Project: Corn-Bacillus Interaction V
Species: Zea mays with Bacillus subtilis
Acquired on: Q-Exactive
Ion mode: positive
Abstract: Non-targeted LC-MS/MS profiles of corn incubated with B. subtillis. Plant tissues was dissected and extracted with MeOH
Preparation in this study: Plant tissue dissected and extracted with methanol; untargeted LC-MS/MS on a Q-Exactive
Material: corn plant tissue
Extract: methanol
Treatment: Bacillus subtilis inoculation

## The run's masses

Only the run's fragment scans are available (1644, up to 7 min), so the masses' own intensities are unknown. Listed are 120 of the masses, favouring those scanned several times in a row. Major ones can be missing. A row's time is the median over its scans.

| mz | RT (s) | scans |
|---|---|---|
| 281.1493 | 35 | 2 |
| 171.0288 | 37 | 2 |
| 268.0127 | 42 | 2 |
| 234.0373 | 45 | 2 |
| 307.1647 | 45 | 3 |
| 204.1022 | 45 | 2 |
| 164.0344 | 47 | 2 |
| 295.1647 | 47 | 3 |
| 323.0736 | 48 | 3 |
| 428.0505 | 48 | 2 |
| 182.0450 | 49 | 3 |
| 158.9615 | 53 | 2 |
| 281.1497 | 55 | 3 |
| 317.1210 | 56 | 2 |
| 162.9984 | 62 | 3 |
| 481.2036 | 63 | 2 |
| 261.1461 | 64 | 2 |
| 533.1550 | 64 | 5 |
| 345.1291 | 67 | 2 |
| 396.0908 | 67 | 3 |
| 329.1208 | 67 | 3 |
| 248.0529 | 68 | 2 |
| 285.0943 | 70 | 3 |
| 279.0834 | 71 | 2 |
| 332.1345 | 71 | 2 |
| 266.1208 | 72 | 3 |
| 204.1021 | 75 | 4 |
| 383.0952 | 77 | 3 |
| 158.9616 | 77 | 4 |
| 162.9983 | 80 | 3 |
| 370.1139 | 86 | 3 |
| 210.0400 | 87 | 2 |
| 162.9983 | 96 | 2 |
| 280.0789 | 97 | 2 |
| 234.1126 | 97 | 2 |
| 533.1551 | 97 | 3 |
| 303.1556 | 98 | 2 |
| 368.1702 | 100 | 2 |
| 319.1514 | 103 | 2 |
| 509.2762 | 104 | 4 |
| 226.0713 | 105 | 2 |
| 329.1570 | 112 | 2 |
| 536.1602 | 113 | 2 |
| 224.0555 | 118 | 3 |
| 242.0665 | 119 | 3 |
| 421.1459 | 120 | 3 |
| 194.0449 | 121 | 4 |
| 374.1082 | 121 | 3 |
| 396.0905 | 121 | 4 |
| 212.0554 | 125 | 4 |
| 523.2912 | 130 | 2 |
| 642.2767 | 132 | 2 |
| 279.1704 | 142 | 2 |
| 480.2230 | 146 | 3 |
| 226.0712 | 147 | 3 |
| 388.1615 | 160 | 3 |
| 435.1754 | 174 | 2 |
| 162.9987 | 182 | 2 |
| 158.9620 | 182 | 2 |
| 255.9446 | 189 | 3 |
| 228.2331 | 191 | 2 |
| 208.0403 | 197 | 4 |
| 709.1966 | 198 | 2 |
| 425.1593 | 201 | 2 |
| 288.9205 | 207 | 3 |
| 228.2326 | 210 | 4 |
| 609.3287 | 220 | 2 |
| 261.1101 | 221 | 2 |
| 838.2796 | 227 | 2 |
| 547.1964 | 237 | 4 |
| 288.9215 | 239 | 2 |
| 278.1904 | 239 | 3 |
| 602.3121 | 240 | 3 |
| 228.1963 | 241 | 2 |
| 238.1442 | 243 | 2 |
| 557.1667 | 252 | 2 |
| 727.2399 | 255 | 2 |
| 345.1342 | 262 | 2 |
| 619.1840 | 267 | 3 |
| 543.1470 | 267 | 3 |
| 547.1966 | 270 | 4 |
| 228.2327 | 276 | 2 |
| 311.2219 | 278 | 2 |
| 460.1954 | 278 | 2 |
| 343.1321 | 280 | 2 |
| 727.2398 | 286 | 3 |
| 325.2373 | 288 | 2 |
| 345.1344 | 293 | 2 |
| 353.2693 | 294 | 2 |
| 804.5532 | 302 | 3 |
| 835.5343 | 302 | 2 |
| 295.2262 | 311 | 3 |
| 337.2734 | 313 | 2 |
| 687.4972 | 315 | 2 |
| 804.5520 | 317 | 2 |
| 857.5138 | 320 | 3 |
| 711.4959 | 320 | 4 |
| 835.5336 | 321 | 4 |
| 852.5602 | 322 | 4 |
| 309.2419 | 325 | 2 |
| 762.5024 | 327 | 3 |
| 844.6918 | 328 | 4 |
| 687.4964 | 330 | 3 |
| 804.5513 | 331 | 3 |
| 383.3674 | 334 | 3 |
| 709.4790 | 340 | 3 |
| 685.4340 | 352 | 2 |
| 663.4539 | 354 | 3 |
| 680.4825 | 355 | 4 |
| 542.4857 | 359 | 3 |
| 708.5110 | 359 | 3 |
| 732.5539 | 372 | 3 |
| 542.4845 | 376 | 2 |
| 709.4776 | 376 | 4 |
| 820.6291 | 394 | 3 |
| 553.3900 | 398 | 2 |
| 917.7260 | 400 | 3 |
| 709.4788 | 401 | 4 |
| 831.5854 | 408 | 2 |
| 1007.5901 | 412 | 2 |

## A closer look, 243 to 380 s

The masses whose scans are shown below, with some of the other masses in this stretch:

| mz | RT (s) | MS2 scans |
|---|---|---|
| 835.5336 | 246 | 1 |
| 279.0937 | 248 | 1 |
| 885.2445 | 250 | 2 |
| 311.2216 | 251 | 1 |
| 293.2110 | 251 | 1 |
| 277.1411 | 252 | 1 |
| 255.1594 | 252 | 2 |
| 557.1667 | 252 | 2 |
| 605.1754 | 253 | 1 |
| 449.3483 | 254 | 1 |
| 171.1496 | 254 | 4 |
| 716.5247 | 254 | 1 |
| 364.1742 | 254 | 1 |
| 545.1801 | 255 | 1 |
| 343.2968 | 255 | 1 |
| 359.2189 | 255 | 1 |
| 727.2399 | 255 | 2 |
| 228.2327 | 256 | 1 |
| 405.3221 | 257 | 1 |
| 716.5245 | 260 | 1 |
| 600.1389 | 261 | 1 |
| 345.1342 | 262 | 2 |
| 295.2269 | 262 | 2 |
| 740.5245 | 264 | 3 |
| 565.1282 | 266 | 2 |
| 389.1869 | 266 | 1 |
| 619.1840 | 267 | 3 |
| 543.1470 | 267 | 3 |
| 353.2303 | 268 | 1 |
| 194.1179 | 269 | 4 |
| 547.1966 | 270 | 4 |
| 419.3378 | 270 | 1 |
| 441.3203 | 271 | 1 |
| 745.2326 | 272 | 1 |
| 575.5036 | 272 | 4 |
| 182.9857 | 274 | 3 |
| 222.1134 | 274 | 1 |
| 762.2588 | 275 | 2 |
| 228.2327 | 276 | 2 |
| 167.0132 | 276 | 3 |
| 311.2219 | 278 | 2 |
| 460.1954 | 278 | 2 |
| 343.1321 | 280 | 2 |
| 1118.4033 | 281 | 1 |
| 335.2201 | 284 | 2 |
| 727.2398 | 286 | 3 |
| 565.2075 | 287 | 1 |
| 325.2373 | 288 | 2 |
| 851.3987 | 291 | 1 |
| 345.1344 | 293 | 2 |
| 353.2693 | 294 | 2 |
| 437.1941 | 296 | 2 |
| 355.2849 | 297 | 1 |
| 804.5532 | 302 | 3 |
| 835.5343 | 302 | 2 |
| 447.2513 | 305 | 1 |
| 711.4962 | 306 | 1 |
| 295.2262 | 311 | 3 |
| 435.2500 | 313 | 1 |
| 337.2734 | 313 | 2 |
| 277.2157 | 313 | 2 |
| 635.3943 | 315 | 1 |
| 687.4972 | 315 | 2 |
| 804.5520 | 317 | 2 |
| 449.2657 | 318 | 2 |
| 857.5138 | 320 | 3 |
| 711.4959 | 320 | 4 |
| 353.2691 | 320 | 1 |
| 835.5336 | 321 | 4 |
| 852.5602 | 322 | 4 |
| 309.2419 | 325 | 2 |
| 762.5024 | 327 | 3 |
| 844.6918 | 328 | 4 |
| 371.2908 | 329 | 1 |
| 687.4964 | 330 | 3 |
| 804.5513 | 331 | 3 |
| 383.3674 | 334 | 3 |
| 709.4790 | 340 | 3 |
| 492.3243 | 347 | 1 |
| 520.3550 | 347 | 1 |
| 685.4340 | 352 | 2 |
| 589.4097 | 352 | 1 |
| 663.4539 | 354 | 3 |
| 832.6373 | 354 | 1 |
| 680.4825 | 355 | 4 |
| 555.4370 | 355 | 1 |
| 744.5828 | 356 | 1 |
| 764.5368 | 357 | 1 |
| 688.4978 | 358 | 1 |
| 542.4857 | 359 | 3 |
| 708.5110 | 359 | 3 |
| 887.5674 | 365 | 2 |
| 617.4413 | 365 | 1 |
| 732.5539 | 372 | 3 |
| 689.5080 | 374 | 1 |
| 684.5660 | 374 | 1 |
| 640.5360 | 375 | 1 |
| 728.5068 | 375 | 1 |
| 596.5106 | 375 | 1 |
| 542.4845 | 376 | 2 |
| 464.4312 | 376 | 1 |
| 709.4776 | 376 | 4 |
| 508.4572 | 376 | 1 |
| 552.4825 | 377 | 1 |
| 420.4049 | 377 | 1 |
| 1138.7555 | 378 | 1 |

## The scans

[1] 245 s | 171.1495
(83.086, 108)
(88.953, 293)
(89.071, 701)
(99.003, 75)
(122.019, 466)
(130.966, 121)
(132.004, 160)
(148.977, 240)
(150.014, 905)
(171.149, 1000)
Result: Best ion formula, uncertain: C9H19N2O+. Possibly formed in the source. Some main peaks are unassigned, so the spectrum may be mixed.

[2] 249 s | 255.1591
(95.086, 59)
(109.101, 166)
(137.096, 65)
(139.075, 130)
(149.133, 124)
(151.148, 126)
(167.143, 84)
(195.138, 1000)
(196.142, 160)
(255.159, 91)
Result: Likely formula C14H22O4 ([M+H]+, ion C14H23O4+).
Peak formulas, by exact mass: 255.159: precursor | 195.138: C12H19O2+ loss of C2H4O2 | 167.143: C11H19O+ loss of C3H4O3 | 151.148: C11H19+ | 149.133: C11H17+ | 139.075: C8H11O2+ | 137.096: C9H13O+ | 109.101: C8H13+ | 95.086: C7H11+

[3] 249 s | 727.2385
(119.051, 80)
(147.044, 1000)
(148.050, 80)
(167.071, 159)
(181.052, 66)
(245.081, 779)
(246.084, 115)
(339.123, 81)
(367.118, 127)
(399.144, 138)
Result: Likely formula C40H38O13 ([M+H]+, ion C40H39O13+).
Peak formulas, by exact mass: 399.144: C22H23O7+ | 367.118: C21H19O6+ | 339.123: C20H19O5+ | 245.081: C14H13O4+ | 167.071: C9H11O3+ | 147.044: C9H7O2+
Structure candidates for C40H38O13 [M+H]+, most likely first: 10% COc1cc(C2OC(c3cc(OC)c(O)c(OC)c3)C(COC(=O)C=Cc3ccc(O)cc3)C2COC(=O)C=Cc2ccc(O)cc2)cc(C=O)c1O | 90% something else

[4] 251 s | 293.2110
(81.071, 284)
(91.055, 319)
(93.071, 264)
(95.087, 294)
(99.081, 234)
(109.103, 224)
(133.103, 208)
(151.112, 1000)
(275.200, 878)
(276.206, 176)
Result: Neutral losses: H2O to 275.200. Low-mass fragments fit 151.112 C10H15O+. No confident formula. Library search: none.

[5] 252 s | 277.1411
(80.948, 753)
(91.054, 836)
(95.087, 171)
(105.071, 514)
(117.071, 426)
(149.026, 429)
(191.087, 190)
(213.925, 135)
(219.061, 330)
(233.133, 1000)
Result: Elutes with scan 2, and together they fit one molecule, C14H22O4, as [M+H]+ there and [M+Na]+ here. Without that clue: Low-mass fragments fit 95.087 C7H11+, 91.054 C7H7+. No confident formula. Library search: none.

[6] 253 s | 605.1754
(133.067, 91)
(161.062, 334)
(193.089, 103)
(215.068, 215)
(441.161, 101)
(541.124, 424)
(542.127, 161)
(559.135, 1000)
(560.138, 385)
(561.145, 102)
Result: Likely formula C27H30ClFN6O5S ([M+H]+, ion C27H31ClFN6O5S+).
Peak formulas, by exact mass: 559.135: C25H25ClFN6O4S+ loss of C2H6O | 541.124: C25H23ClFN6O3S+ | 133.067: C6H10FO2+

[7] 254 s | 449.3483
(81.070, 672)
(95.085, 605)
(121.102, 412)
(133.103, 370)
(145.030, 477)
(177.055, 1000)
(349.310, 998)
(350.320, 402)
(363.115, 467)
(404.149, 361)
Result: Low-mass fragments fit 121.102 C9H13+, 95.085 C7H11+, 81.070 C6H9+. No confident formula. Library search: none.

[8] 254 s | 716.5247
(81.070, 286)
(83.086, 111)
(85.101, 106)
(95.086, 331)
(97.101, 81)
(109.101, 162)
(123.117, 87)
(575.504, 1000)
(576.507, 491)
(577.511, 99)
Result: PE 34:2, C39H74NO8P, [M+H]+; phosphatidylethanolamine by its class-specific fragments.
Peak formulas, by exact mass: 575.504: C37H67O4+ | 123.117: C9H15+ | 109.101: C8H13+ | 97.101: C7H13+ | 95.086: C7H11+ | 85.101: C6H13+ | 83.086: C6H11+ | 81.070: C6H9+

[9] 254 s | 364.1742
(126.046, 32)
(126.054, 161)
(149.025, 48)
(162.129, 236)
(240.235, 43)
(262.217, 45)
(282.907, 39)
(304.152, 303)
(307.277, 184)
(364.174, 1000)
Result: Best ion formula, uncertain: C17H27NNaO6+.
Peak formulas, by exact mass: 364.174: precursor | 304.152: C15H23NNaO4+ loss of C2H4O2 | 162.129: C11H16N+ | 126.054: C6H8NO2+ | 126.046: C10H6+•

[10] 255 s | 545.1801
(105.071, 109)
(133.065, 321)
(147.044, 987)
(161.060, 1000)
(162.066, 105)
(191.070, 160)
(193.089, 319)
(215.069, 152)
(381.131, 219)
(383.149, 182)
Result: Likely formula C29H30O9 ([M+Na]+, ion C29H30NaO9+). This scan alone may not settle the call.
Peak formulas, by exact mass: 215.069: C11H12NaO3+ | 191.070: C11H11O3+ | 161.060: C10H9O2+ | 147.044: C9H7O2+ | 133.065: C9H9O+

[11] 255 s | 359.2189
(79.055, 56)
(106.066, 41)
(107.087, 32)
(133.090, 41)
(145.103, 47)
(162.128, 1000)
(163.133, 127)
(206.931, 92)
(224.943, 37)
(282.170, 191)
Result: Best ion formula, uncertain: C17H31N2O6+. This ion alone may not settle the call.
Peak formulas, by exact mass: 282.170: C15H24NO4+ loss of C2H7NO2 | 162.128: C11H16N+ | 106.066: C7H8N+ | 79.055: C6H7+

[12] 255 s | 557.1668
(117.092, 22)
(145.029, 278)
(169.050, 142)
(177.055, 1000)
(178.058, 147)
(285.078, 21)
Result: Ion formula C28H29O12+; adduct and structure open. Class: Cinnamic acids and derivatives.
Peak formulas, by exact mass: 177.055: C10H9O3+ | 169.050: C8H9O4+ | 145.029: C9H5O2+

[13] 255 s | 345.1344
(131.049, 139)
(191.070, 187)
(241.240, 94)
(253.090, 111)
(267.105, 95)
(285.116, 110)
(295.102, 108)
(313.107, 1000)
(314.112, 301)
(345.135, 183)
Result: Ion formula C19H21O6+; adduct and structure open. This scan alone may not settle the call.
Peak formulas, by exact mass: 345.135: precursor | 313.107: C18H17O5+ loss of CH4O | 191.070: C11H11O3+ | 131.049: C9H7O+

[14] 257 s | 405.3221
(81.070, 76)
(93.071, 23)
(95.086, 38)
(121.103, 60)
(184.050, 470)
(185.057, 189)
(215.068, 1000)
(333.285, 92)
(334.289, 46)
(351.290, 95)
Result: Ion formula C22H45O6+; adduct and structure open. This scan alone may not settle the call. Some main peaks are unassigned, so the spectrum may be mixed.

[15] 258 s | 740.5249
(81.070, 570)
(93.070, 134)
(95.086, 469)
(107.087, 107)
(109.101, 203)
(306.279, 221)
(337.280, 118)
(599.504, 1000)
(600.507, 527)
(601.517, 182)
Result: PE 36:4, C41H74NO8P, [M+H]+; phosphatidylethanolamine by its class-specific fragments. Sum composition; the individual chains are not resolved.
Peak formulas, by exact mass: 601.517: C39H69O4+ | 599.504: C39H67O4+ | 306.279: C20H36NO+ | 109.101: C8H13+ | 107.087: C8H11+ | 95.086: C7H11+ | 93.070: C7H9+ | 81.070: C6H9+

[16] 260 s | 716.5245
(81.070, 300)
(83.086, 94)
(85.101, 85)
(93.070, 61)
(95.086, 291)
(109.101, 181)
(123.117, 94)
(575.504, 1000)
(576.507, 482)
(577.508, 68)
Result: [M+H]+ of PE 34:2, C39H74NO8P (rule-based lipid annotation). Only the total of carbons and double bonds is known.
Peak formulas, by exact mass: 575.504: C37H67O4+ | 123.117: C9H15+ | 109.101: C8H13+ | 95.086: C7H11+ | 93.070: C7H9+ | 85.101: C6H13+ | 83.086: C6H11+ | 81.070: C6H9+

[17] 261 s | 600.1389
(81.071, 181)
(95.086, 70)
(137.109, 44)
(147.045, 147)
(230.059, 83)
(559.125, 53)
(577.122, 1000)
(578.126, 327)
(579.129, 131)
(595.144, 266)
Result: Low-mass fragments fit 95.086 C7H11+, 81.071 C6H9+. No confident formula. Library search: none.

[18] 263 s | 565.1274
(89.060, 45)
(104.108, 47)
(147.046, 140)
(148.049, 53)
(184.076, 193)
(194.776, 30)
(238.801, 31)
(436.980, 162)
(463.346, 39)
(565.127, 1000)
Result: Low-mass fragments fit 104.108 C5H14NO+, 89.060 C4H9O2+. No confident formula. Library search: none.

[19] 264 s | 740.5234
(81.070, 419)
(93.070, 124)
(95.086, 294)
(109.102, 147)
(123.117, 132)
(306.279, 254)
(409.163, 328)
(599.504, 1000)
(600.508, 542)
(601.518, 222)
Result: PE 36:4, C41H74NO8P, [M+H]+; phosphatidylethanolamine by its class-specific fragments.
Peak formulas, by exact mass: 601.518: C39H69O4+ | 600.508: C35H71NO4P+ | 599.504: C39H67O4+ | 306.279: C20H36NO+ | 123.117: C9H15+ | 109.102: C8H13+ | 95.086: C7H11+ | 93.070: C7H9+ | 81.070: C6H9+

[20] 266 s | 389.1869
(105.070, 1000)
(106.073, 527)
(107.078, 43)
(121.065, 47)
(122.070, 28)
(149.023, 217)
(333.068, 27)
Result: Low-mass fragments fit 105.070 C8H9+. Candidate ion formulas, none certain: C24H25N2O3+, score 0.34. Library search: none.

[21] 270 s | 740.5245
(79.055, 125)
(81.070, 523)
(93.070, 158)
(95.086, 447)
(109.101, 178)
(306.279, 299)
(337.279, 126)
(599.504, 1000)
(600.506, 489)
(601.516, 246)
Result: PE 36:4, C41H74NO8P, [M+H]+; phosphatidylethanolamine by its class-specific fragments.
Peak formulas, by exact mass: 601.516: C39H69O4+ | 599.504: C39H67O4+ | 306.279: C20H36NO+ | 109.101: C8H13+ | 95.086: C7H11+ | 93.070: C7H9+ | 81.070: C6H9+ | 79.055: C6H7+

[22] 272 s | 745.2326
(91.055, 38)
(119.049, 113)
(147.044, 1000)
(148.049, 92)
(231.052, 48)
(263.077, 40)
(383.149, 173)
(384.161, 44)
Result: Best ion formula, uncertain: C36H41O17+.
Peak formulas, by exact mass: 383.149: C22H23O6+ | 263.077: C10H15O8+ | 147.044: C9H7O2+ | 119.049: C8H7O+

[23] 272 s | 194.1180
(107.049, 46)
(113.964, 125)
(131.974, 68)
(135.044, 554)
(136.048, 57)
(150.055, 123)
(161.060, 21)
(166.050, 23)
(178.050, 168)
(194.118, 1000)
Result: Likely formula C11H15NO2 ([M+H]+, ion C11H16NO2+).
Peak formulas, by exact mass: 194.118: precursor | 150.055: C8H8NO2+ loss of C3H8 | 135.044: C8H7O2+ loss of C3H9N | 107.049: C7H7O+ loss of C4H9NO

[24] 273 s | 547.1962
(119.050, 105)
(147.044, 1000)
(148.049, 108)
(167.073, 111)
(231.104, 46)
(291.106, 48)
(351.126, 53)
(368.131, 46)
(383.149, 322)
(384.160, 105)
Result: Likely formula C31H30O9 ([M+H]+, ion C31H31O9+).
Peak formulas, by exact mass: 383.149: C22H23O6+ | 291.106: C12H19O8+ | 147.044: C9H7O2+

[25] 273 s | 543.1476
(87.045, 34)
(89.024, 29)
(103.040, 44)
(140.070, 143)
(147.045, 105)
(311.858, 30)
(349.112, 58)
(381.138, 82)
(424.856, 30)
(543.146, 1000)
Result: Low-mass fragments fit 103.040 C4H7O3+, 89.024 C3H5O3+. No confident formula. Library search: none.

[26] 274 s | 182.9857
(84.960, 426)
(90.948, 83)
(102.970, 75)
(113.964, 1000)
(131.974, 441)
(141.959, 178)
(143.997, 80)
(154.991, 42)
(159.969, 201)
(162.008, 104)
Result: Likely inorganic or metal-containing ion.

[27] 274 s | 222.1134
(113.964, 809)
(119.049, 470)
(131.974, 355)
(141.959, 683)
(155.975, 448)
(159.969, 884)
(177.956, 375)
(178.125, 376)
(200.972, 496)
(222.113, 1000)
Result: Best ion formula, uncertain: C12H16NO3+. This scan alone may not settle the call. Some main peaks are unassigned, so the spectrum may be mixed.

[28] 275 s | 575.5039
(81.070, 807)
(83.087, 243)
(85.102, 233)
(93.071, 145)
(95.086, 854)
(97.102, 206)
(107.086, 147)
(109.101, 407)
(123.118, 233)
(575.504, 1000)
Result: Best ion formula, uncertain: C37H67O4+. This spectrum alone may not be enough to confirm it.
Peak formulas, by exact mass: 575.504: precursor | 109.101: C8H13+ | 107.086: C8H11+ | 95.086: C7H11+ | 93.071: C7H9+ | 85.102: C6H13+ | 83.087: C6H11+ | 81.070: C6H9+

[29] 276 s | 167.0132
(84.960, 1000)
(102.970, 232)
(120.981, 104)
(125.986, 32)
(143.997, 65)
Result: Likely inorganic or metal-containing ion.

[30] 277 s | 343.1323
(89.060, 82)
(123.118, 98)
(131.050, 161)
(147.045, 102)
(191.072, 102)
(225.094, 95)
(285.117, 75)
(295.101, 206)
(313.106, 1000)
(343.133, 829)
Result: Low-mass fragments fit 89.060 C4H9O2+. No confident formula. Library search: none.

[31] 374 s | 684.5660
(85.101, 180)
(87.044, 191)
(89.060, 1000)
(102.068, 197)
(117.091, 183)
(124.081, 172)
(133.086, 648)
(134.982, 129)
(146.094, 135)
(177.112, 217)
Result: [M+NH4]+ of C36H74O10; a weak lead is CCCCCCCCCCCCCCCCCCOCCOCCOCCOCCOCCOCCOCCOCCOCCO or something close to it. Class: Organooxygen compounds.
Peak formulas, by exact mass: 117.091: C6H13O2+ | 87.044: C4H7O2+ | 85.101: C6H13+

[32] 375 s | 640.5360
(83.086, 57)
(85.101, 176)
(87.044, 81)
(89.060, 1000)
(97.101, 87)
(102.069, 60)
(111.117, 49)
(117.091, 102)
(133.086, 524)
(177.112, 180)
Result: [M+NH4]+ of C34H70O9; a weak lead is CCCCCCCCCCCCCCCCCCOCCOCCOCCOCCOCCOCCOCCOCCO or something close to it. Class: Organooxygen compounds.
Peak formulas, by exact mass: 117.091: C6H13O2+ | 111.117: C8H15+ | 97.101: C7H13+ | 87.044: C4H7O2+ | 85.101: C6H13+ | 83.086: C6H11+

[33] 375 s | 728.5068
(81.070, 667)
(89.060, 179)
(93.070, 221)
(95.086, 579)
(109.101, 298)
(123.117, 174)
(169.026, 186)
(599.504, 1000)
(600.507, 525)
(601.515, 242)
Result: Low-mass fragments fit 123.117 C9H15+, 109.101 C8H13+, 95.086 C7H11+, 93.070 C7H9+, 89.060 C4H9O2+, 81.070 C6H9+. No confident formula. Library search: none.

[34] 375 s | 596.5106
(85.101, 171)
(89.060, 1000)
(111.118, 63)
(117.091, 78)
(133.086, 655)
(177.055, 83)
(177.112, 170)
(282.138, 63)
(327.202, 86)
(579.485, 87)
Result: [M+NH4]+ of C32H66O8; a weak lead is CCCCCCCCCCCCCCCCCCOCCOCCOCCOCCOCCOCCOCCO or something close to it. Class: Organooxygen compounds.
Peak formulas, by exact mass: 579.485: C32H67O8+ loss of NH3 | 327.202: C14H31O8+ | 117.091: C6H13O2+ | 85.101: C6H13+

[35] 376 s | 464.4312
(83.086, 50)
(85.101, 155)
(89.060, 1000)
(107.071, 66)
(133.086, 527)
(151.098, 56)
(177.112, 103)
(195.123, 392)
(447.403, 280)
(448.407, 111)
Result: [M+NH4]+ of C26H54O5; a weak lead is 2-[2-[2-(2-octadecoxyethoxy)ethoxy]ethoxy]ethanol, CCCCCCCCCCCCCCCCCCOCCOCCOCCOCCO or something close to it. Class: Organooxygen compounds.
Peak formulas, by exact mass: 447.403: C26H55O5+ loss of NH3 | 195.123: C8H19O5+ | 107.071: C4H11O3+ | 85.101: C6H13+ | 83.086: C6H11+

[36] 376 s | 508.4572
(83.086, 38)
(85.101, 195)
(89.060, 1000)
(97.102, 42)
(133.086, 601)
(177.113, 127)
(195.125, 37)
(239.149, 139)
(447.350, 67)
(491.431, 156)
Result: [M+NH4]+ of C28H58O6; a weak lead is 2-[2-[2-[2-(2-octadecoxyethoxy)ethoxy]ethoxy]ethoxy]ethanol, CCCCCCCCCCCCCCCCCCOCCOCCOCCOCCOCCO or something close to it. Class: Organooxygen compounds.
Peak formulas, by exact mass: 491.431: C28H59O6+ loss of NH3 | 239.149: C10H23O6+ | 97.102: C7H13+ | 85.101: C6H13+

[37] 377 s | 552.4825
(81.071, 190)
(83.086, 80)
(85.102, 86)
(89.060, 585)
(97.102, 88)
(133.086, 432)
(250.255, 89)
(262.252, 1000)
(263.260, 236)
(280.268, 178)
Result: Ion formula C30H66NO7+; adduct and structure open. Class: Organooxygen compounds. This scan alone may not settle the call.
Peak formulas, by exact mass: 262.252: C18H32N+ | 97.102: C7H13+ | 85.102: C6H13+ | 83.086: C6H11+ | 81.071: C6H9+

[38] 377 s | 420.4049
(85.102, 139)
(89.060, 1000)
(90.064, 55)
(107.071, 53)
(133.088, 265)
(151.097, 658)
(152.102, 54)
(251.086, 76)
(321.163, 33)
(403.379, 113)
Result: [M+NH4]+ of C24H50O4; a weak lead is 2-[2-(2-octadecoxyethoxy)ethoxy]ethanol, CCCCCCCCCCCCCCCCCCOCCOCCOCCO or something close to it. Class: Organooxygen compounds.
Peak formulas, by exact mass: 403.379: C24H51O4+ loss of NH3 | 151.097: C6H15O4+ | 107.071: C4H11O3+ | 85.102: C6H13+

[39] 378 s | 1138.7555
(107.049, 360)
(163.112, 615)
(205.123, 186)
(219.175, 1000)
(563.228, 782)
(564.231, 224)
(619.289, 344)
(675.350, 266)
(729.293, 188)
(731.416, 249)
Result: Best ion formula, uncertain: C69H104NO12+.
Peak formulas, by exact mass: 731.416: C44H59O9+ | 729.293: C41H45O12+ | 675.350: C40H51O9+ | 219.175: C15H23O+ | 205.123: C13H17O2+ | 163.112: C11H15O+ | 107.049: C7H7O+
Structure candidates for C69H100O12 [M+NH4]+, most likely first: 11% CC(C)(C)c1cc(CCC(=O)OC(OC(=O)CCc2cc(C(C)(C)C)c(O)c(C(C)(C)C)c2)(OC(=O)CCc2cc(C(C)(C)C)c(O)c(C(C)(C)C)c2)OC(=O)CCc2cc(C(C)(C)C)c(O)c(C(C)(C)C)c2)cc(C(C)(C)C)c1O | 9% CC(C)(C)c1cc(CCC(=O)OCC(COC(=O)CCc2cc(C(C)(C)C)c(O)c(C(C)(C)C)c2)(COC(=O)CCc2cc(C(C)(C)C)c(O)c(C(C)(C)C)c2)COC(=O)CCc2cc(C(C)(C)C)c(O)c(C(C)(C)C)c2)ccc1O | 80% something else

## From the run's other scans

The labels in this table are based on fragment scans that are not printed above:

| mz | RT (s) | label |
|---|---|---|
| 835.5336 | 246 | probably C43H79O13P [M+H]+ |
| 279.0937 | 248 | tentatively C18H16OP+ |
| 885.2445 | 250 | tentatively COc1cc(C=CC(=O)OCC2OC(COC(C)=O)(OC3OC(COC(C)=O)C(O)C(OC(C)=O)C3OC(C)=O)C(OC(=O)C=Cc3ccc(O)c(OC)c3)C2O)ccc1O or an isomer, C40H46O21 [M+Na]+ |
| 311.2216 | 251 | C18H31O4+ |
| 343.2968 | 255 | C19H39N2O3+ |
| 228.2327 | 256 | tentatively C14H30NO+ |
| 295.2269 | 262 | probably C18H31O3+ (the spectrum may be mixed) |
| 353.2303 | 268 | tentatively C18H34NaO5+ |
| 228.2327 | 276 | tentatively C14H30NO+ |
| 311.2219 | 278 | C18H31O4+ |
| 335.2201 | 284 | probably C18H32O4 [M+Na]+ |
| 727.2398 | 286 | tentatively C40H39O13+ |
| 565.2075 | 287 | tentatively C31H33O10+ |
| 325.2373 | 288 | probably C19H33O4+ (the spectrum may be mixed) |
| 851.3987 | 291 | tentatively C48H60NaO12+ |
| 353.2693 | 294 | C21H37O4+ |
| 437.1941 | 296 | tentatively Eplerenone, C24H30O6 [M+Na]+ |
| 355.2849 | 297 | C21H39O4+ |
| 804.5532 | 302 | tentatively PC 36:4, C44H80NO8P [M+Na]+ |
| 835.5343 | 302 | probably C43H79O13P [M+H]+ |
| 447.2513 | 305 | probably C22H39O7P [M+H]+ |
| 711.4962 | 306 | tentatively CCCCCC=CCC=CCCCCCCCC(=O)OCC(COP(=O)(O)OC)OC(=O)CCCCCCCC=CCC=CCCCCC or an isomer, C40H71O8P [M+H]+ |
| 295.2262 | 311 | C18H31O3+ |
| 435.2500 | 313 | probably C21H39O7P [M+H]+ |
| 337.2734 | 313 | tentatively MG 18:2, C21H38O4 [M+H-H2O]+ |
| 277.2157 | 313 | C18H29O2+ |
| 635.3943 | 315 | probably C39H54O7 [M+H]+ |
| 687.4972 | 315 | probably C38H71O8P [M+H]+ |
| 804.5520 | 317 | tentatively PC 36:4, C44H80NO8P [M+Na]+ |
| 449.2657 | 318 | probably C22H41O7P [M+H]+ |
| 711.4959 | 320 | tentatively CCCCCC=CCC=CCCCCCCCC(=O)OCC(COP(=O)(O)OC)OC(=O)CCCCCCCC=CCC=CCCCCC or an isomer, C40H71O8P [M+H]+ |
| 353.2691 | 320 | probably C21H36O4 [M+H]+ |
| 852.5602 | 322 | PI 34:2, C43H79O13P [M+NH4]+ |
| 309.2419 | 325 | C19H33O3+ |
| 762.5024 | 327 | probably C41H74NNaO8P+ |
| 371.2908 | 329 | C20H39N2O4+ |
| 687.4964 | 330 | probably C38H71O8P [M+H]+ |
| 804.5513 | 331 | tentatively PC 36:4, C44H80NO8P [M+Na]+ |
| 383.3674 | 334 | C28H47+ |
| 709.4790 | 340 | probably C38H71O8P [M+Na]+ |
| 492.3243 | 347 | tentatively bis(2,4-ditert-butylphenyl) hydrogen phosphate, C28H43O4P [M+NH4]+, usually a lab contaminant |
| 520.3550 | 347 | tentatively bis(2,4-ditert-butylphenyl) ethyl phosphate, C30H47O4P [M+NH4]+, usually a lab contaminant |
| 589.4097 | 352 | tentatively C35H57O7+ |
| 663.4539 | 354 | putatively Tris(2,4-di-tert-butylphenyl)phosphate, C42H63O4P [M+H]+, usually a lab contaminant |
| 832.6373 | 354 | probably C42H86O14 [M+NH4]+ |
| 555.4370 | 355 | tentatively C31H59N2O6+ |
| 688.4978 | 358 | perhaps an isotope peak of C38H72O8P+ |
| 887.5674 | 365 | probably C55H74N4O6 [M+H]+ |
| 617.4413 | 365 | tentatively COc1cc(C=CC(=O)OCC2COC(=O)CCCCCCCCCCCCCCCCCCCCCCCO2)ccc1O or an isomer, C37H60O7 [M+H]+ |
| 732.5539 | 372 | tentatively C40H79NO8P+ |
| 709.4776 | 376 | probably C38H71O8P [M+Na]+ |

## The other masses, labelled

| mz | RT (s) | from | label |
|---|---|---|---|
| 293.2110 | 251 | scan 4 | unknown |
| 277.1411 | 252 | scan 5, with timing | probably [M+Na]+ of the molecule that gives 255.1594 (C14H22O4) |
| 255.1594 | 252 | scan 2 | probably C14H22O4 [M+H]+ |
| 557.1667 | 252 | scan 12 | C28H29O12+ |
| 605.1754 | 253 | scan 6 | probably C27H30ClFN6O5S [M+H]+ |
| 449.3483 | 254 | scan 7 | unknown |
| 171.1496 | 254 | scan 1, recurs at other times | tentatively C9H19N2O+ (the spectrum may be mixed) (perhaps background, or a peak's tail) |
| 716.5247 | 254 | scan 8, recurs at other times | PE 34:2, C39H74NO8P [M+H]+ (perhaps background, or a peak's tail) |
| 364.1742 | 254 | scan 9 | tentatively C17H27NNaO6+ |
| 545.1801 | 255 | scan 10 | probably C29H30O9 [M+Na]+ |
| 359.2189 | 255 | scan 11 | tentatively C17H31N2O6+ |
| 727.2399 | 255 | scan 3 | probably C40H38O13 [M+H]+ |
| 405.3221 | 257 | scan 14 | probably C22H45O6+ (the spectrum may be mixed) |
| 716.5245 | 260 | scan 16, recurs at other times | PE 34:2, C39H74NO8P [M+H]+ (perhaps background, or a peak's tail) |
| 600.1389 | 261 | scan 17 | unknown |
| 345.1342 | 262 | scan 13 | probably C19H21O6+ |
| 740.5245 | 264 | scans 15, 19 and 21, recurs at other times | PE 36:4, C41H74NO8P [M+H]+ (perhaps background, or a peak's tail) |
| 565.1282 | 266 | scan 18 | unknown |
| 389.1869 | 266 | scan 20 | unknown |
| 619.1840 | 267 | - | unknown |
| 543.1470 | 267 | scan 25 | unknown |
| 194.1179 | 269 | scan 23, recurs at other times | probably C11H15NO2 [M+H]+ (perhaps background, or a peak's tail) |
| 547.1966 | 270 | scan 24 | probably C31H30O9 [M+H]+ |
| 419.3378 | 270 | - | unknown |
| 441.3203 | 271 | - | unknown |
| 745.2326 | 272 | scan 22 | tentatively C36H41O17+ |
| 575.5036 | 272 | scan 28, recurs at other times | tentatively C37H67O4+ (perhaps background, or a peak's tail) |
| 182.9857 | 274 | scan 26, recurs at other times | probably an inorganic or metal-containing ion (perhaps background, or a peak's tail) |
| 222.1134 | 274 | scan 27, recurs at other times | tentatively C12H16NO3+ (the spectrum may be mixed) (perhaps background, or a peak's tail) |
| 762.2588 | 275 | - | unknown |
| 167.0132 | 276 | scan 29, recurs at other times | probably an inorganic or metal-containing ion (perhaps background, or a peak's tail) |
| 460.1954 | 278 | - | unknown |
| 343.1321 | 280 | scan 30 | unknown |
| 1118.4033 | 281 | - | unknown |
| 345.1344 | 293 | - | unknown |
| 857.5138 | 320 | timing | probably [M+Na]+ of the molecule that gives 852.5602 (PI 34:2) |
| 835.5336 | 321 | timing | probably [M+H]+ of the molecule that gives 852.5602 (PI 34:2) |
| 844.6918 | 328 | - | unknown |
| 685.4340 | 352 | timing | probably [M+Na]+ of the molecule that gives 663.4539 (putatively Tris(2,4-di-tert-butylphenyl)phosphate), usually a lab contaminant |
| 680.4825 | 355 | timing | probably [M+NH4]+ of the molecule that gives 663.4539 (putatively Tris(2,4-di-tert-butylphenyl)phosphate), usually a lab contaminant |
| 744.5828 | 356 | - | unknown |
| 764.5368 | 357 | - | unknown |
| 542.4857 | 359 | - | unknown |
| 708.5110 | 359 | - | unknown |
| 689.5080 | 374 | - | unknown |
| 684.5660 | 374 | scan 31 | tentatively CCCCCCCCCCCCCCCCCCOCCOCCOCCOCCOCCOCCOCCOCCOCCO or an isomer, C36H74O10 [M+NH4]+, usually a lab contaminant |
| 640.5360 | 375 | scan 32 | tentatively CCCCCCCCCCCCCCCCCCOCCOCCOCCOCCOCCOCCOCCOCCO or an isomer, C34H70O9 [M+NH4]+, usually a lab contaminant |
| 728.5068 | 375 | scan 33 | unknown |
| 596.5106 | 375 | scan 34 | tentatively CCCCCCCCCCCCCCCCCCOCCOCCOCCOCCOCCOCCOCCO or an isomer, C32H66O8 [M+NH4]+, usually a lab contaminant |
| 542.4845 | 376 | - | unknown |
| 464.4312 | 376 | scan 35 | tentatively 2-[2-[2-(2-octadecoxyethoxy)ethoxy]ethoxy]ethanol or an isomer, C26H54O5 [M+NH4]+, usually a lab contaminant |
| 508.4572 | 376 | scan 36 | tentatively 2-[2-[2-[2-(2-octadecoxyethoxy)ethoxy]ethoxy]ethoxy]ethanol or an isomer, C28H58O6 [M+NH4]+, usually a lab contaminant |
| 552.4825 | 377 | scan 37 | probably C30H66NO7+, in a PEG-type series, so probably a contaminant |
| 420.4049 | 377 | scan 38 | tentatively 2-[2-(2-octadecoxyethoxy)ethoxy]ethanol or an isomer, C24H50O4 [M+NH4]+, usually a lab contaminant |
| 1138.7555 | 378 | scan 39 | tentatively C69H104NO12+ |

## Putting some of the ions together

- At 252 s, 2 masses probably come from one molecule, C14H22O4: 255.1594 [M+H]+ and 277.1411 [M+Na]+.
- At 322 s, 3 masses probably come from one molecule, PI 34:2 (C43H79O13P): 852.5602 [M+NH4]+, 835.5336 [M+H]+ and 857.5138 [M+Na]+.
- At 354 s, 3 masses probably come from one molecule, putatively Tris(2,4-di-tert-butylphenyl)phosphate (C42H63O4P), usually a lab contaminant: 663.4539 [M+H]+, 685.4340 [M+Na]+ and 680.4825 [M+NH4]+.